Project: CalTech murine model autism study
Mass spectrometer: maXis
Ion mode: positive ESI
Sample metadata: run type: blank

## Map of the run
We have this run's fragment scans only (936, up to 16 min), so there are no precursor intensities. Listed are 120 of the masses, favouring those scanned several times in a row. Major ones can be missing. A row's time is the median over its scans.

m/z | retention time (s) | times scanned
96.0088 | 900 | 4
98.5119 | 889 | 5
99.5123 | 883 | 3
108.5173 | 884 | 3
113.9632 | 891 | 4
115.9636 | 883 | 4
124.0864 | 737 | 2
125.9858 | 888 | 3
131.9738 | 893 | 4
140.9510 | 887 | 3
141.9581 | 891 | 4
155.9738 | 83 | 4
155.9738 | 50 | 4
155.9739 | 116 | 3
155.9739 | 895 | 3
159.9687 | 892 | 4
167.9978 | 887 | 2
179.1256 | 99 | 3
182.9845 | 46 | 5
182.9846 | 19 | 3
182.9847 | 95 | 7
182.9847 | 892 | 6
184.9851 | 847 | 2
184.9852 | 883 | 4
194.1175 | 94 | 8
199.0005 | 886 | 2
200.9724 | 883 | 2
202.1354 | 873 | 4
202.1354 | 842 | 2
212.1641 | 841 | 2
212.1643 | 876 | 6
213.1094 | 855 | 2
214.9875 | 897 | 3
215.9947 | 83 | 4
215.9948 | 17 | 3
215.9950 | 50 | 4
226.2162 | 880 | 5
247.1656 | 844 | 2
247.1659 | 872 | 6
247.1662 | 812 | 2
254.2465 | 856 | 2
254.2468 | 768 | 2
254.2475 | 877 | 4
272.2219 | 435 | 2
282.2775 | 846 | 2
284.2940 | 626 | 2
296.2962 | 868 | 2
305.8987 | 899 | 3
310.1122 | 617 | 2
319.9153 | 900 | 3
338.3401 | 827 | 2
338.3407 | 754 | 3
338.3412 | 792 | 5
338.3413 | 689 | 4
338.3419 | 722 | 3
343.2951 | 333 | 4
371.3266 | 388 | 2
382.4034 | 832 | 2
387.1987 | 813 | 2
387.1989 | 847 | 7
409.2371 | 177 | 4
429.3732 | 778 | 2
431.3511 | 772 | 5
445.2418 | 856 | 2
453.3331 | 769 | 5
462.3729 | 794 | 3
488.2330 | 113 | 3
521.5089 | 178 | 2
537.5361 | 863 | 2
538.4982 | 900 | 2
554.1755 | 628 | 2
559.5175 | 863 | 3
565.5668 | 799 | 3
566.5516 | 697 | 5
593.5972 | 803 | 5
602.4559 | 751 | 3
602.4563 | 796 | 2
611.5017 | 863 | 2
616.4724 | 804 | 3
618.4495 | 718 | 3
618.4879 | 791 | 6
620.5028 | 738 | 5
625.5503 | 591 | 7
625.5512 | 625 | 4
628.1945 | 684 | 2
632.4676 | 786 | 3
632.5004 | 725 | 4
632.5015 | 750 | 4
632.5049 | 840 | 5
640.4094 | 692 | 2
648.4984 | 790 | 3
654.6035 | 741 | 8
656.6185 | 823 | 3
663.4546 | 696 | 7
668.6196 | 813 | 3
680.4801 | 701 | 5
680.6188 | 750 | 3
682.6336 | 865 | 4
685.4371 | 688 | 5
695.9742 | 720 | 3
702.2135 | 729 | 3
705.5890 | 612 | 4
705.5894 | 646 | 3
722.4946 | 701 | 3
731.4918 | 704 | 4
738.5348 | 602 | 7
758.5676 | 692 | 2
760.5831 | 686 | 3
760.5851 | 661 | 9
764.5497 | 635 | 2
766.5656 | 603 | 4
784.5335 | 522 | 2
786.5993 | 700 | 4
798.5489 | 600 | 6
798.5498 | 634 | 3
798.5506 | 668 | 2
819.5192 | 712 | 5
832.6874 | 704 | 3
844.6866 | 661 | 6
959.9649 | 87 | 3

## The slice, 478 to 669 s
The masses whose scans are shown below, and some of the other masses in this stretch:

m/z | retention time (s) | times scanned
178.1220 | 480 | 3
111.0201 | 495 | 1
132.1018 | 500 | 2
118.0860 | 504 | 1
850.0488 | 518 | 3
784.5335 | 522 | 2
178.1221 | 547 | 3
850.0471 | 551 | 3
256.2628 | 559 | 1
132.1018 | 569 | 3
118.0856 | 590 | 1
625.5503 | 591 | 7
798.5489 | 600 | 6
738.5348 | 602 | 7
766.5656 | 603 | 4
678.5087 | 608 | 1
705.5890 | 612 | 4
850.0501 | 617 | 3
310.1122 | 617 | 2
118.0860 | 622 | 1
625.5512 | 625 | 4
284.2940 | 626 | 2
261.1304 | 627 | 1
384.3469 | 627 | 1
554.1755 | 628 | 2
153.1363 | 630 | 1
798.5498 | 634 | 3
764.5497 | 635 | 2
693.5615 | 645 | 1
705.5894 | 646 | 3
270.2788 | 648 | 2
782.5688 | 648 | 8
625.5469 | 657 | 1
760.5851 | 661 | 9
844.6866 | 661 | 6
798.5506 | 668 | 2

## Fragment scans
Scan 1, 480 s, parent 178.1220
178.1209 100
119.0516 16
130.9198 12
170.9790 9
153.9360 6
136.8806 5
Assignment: The ion is C11H16NO+. A better scan would help confirm this.

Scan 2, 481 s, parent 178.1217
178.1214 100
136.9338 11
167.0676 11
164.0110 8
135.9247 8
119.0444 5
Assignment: The ion is C11H16NO+. A better scan would help confirm this.

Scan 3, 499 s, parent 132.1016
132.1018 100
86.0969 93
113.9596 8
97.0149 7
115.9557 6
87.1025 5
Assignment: Mass differences fit CH2O2 to 86.0969. Likely formula C6H13NO2 ([M+H]+, ion C6H14NO2+). (p = 0.89). Class: Carboxylic acids and derivatives.
Candidates for C6H13NO2 [M+H]+, with the chance of each:
- Leucine, CC(C)CC(N)C(=O)O, p=0.07
- Isoleucine, CCC(C)C(N)C(=O)O, p=0.05
- not listed, p=0.88

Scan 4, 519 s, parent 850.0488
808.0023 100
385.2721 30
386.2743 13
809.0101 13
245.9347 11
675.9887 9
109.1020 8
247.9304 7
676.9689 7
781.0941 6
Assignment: Mass differences fit C3H6 to 808.0023. No formula scored well. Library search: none.

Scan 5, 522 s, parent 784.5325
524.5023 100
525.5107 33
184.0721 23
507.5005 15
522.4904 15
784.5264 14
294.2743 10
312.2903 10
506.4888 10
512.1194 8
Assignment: Assigned ions: 524.5023 C33H66NO3+, 506.4888 C33H64NO2+, 312.2903 C19H38NO2+, 184.0721 C5H15NO4P+. A weak lead: PI-Cer 33:0;O3, C39H78NO12P, [M+H]+. (p = 0.57)

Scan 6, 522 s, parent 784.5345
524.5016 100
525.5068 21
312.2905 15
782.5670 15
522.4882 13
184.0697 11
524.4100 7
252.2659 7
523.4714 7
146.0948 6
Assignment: A weak lead: PI-Cer 33:0;O3, C39H78NO12P, [M+H]+. (p = 0.57)

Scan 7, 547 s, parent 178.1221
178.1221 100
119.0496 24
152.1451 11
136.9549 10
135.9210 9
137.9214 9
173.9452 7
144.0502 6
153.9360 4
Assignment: Mass differences fit C3H9N to 119.0496. Ion formula probably C11H16NO+.

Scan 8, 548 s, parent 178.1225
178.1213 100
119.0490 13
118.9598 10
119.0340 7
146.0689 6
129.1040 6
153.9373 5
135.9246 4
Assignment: Mass differences fit C3H9N to 119.0490. Ion formula probably C11H16NO+.

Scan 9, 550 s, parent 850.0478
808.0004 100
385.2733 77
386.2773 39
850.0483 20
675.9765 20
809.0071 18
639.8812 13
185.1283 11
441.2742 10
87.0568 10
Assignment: Mass differences fit C3H6 to 808.0004. No formula scored well. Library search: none.

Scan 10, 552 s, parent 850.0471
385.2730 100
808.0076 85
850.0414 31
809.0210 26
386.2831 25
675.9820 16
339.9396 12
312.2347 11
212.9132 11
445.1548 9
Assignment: No formula scored well. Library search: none.

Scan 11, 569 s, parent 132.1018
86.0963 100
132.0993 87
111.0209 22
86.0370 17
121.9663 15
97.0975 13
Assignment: Mass differences fit CH2O2 to 86.0963. Tentative formulas, best first: C6H14NO2+, score 0.29. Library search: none.

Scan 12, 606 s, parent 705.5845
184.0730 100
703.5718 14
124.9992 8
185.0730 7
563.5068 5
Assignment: Likely formula C39H81N2O6P ([M+H]+, ion C39H82N2O6P+). (p = 0.92) Class: Sphingolipids.

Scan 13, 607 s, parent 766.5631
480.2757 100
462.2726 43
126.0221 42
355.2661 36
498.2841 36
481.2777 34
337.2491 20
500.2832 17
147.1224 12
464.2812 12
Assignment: No formula scored well. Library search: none.

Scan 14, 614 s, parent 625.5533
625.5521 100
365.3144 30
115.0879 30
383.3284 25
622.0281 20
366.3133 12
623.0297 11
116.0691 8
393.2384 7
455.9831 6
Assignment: [M+H]+ of C37H72N2O5; a weak lead is NAOrn 15:0/17:0, CCCCCCCCCCCCCCC(=O)OC(CCCCCCCC)CCCCCCCC(=O)NC(CCCN)C(=O)O or something close to it.

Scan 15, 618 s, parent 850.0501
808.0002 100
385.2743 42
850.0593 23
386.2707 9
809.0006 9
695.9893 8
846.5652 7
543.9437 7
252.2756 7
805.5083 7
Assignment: Mass differences fit C3H6 to 808.0002. No formula scored well. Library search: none.

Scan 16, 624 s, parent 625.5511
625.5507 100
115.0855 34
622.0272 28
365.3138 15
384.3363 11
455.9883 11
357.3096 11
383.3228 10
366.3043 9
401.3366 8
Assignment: Likely formula C37H72N2O5 ([M+H]+, ion C37H73N2O5+). (p = 0.74). Class: Carboxylic acids and derivatives.
Candidates for C37H72N2O5 [M+H]+, with the chance of each:
- Ornithine-containing lipid, CC(C)CCCCCCCCCCCC(=O)OC(CCCCCCCCCCCC(C)C)CC(=O)NC(CCCN)C(=O)O, p=0.13
- CCCCCCCCCCCCCC(=O)OC(CCCCCCCCC)CCCCCCCC(=O)NC(CCCN)C(=O)O, p=0.09
- NAOrn 15:0/17:0, CCCCCCCCCCCCCCC(=O)OC(CCCCCCCC)CCCCCCCC(=O)NC(CCCN)C(=O)O, p=0.06
- not listed, p=0.72

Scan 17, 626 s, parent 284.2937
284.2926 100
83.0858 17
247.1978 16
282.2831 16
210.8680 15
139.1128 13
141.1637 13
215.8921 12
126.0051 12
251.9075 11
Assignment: Assigned product ions: 139.1128 C9H15O+, 83.0858 C6H11+. Ion formula probably C18H38NO+.

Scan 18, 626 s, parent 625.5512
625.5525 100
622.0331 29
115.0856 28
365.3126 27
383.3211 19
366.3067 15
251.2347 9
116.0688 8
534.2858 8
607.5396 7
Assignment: Mass differences fit H2O to 607.5396. The ion is C37H73N2O5+.

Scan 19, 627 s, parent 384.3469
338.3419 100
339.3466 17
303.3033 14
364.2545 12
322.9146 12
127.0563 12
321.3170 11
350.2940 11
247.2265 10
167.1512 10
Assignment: Peaks explained: 338.3419 C22H44NO+, 321.3170 C22H41O+, 303.3033 C22H39+. The ion is C23H46NO3+. (p = 0.98)

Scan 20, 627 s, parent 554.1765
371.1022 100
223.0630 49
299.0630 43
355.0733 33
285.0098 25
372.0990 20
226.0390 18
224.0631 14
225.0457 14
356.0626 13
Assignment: Reads as siloxane background ion. A better scan would help confirm this. (p = 0.93)

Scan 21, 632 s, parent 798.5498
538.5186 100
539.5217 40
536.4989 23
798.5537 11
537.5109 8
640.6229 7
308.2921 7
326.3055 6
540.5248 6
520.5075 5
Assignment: Assigned product ions: 538.5186 C34H68NO3+, 308.2921 C20H38NO+. Probably PI-Cer 34:0;O3, C40H80NO12P, as [M+H]+. (p = 0.74)

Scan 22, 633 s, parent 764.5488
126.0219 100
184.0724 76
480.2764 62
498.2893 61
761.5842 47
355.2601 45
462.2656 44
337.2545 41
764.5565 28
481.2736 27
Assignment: No formula scored well. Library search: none.

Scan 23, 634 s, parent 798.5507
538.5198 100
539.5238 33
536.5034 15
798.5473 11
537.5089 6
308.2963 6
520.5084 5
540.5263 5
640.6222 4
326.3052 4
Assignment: Probably PI-Cer 34:0;O3, C40H80NO12P, as [M+H]+. (p = 0.74)

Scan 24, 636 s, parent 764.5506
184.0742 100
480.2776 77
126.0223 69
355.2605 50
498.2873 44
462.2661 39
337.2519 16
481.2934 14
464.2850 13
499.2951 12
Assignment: No formula scored well. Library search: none.

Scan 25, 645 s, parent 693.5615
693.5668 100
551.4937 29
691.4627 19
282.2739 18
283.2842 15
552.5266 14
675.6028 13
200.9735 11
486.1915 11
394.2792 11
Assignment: No formula scored well. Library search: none.

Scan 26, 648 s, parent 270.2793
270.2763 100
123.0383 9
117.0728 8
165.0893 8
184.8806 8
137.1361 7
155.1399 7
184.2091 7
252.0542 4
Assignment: Ion formula probably C17H36NO+. A better scan would help confirm this.

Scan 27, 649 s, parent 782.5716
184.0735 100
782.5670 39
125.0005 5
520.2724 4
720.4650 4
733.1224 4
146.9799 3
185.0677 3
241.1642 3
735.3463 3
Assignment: Ion formula probably C42H82NNaO8P+. This ion alone may not settle the call. (p = 0.84)

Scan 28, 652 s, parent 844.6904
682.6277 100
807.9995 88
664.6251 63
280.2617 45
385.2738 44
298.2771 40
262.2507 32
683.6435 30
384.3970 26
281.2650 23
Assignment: Mass differences fit C6H12O6 to 664.6251. Probably HexCer 42:1;O4, C48H93NO10, as [M+H]+. (p = 0.74)

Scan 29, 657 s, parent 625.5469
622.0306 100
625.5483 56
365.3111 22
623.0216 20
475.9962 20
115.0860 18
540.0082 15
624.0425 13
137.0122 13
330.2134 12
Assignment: No formula scored well. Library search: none.

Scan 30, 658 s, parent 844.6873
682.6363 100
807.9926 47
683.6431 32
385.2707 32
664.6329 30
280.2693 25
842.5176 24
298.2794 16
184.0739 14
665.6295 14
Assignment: Mass differences fit C6H10O5 to 682.6363. Assigned ions: 682.6363 C42H84NO5+, 664.6329 C46H82NO+, 385.2707 C25H37O3+. Probably HexCer 42:1;O4, C48H93NO10, as [M+H]+. (p = 0.74)

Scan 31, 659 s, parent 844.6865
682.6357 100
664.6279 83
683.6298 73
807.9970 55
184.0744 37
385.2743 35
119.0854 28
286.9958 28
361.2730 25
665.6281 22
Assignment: Mass differences fit C6H10O5 to 682.6357. No formula scored well. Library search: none.

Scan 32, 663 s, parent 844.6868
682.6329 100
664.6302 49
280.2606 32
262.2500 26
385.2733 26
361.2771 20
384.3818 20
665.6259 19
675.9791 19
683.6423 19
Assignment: Mass differences fit C6H10O5 to 682.6329. Probably HexCer 42:1;O4, C48H93NO10, as [M+H]+. (p = 0.74)

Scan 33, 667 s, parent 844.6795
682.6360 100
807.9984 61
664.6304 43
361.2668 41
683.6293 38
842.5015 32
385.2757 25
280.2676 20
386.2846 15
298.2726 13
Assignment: A weak lead: HexCer 42:1;O4, C48H93NO10, [M+H]+. A better scan would help confirm this. (p = 0.69)

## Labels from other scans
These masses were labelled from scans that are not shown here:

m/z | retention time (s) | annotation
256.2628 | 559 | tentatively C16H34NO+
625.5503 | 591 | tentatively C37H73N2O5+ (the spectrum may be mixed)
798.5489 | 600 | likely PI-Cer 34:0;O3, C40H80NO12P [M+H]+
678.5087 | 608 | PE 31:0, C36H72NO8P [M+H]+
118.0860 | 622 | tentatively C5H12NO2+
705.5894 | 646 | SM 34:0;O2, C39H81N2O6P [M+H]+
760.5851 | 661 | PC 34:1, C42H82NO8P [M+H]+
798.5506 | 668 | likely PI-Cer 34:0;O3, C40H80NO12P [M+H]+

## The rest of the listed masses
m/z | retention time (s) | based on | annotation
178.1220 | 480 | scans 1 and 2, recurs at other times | probably C11H16NO+ (perhaps background, or a peak's tail)
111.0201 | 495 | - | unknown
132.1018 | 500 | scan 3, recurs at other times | probably C6H13NO2 [M+H]+ (perhaps background, or a peak's tail)
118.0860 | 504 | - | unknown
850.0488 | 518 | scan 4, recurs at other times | unknown (perhaps background, or a peak's tail)
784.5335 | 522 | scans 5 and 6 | tentatively PI-Cer 33:0;O3, C39H78NO12P [M+H]+
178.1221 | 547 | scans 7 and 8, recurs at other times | tentatively C11H16NO+ (perhaps background, or a peak's tail)
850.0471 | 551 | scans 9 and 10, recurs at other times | unknown (perhaps background, or a peak's tail)
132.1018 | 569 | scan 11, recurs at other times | unknown (perhaps background, or a peak's tail)
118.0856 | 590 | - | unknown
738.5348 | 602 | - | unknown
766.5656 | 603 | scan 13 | unknown
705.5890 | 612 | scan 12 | probably C39H81N2O6P [M+H]+
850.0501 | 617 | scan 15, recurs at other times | unknown (perhaps background, or a peak's tail)
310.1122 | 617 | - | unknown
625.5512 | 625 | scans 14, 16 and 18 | tentatively NAOrn 15:0/17:0 or an isomer, C37H72N2O5 [M+H]+
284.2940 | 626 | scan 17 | tentatively C18H38NO+
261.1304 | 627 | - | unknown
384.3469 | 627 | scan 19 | C23H46NO3+
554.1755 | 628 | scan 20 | probably a siloxane background ion
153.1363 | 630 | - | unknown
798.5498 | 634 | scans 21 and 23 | likely PI-Cer 34:0;O3, C40H80NO12P [M+H]+
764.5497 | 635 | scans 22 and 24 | unknown
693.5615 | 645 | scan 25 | unknown
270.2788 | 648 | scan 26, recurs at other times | tentatively C17H36NO+ (perhaps background, or a peak's tail)
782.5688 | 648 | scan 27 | tentatively C42H82NNaO8P+
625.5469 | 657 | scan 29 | unknown
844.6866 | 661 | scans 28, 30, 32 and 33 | likely HexCer 42:1;O4, C48H93NO10 [M+H]+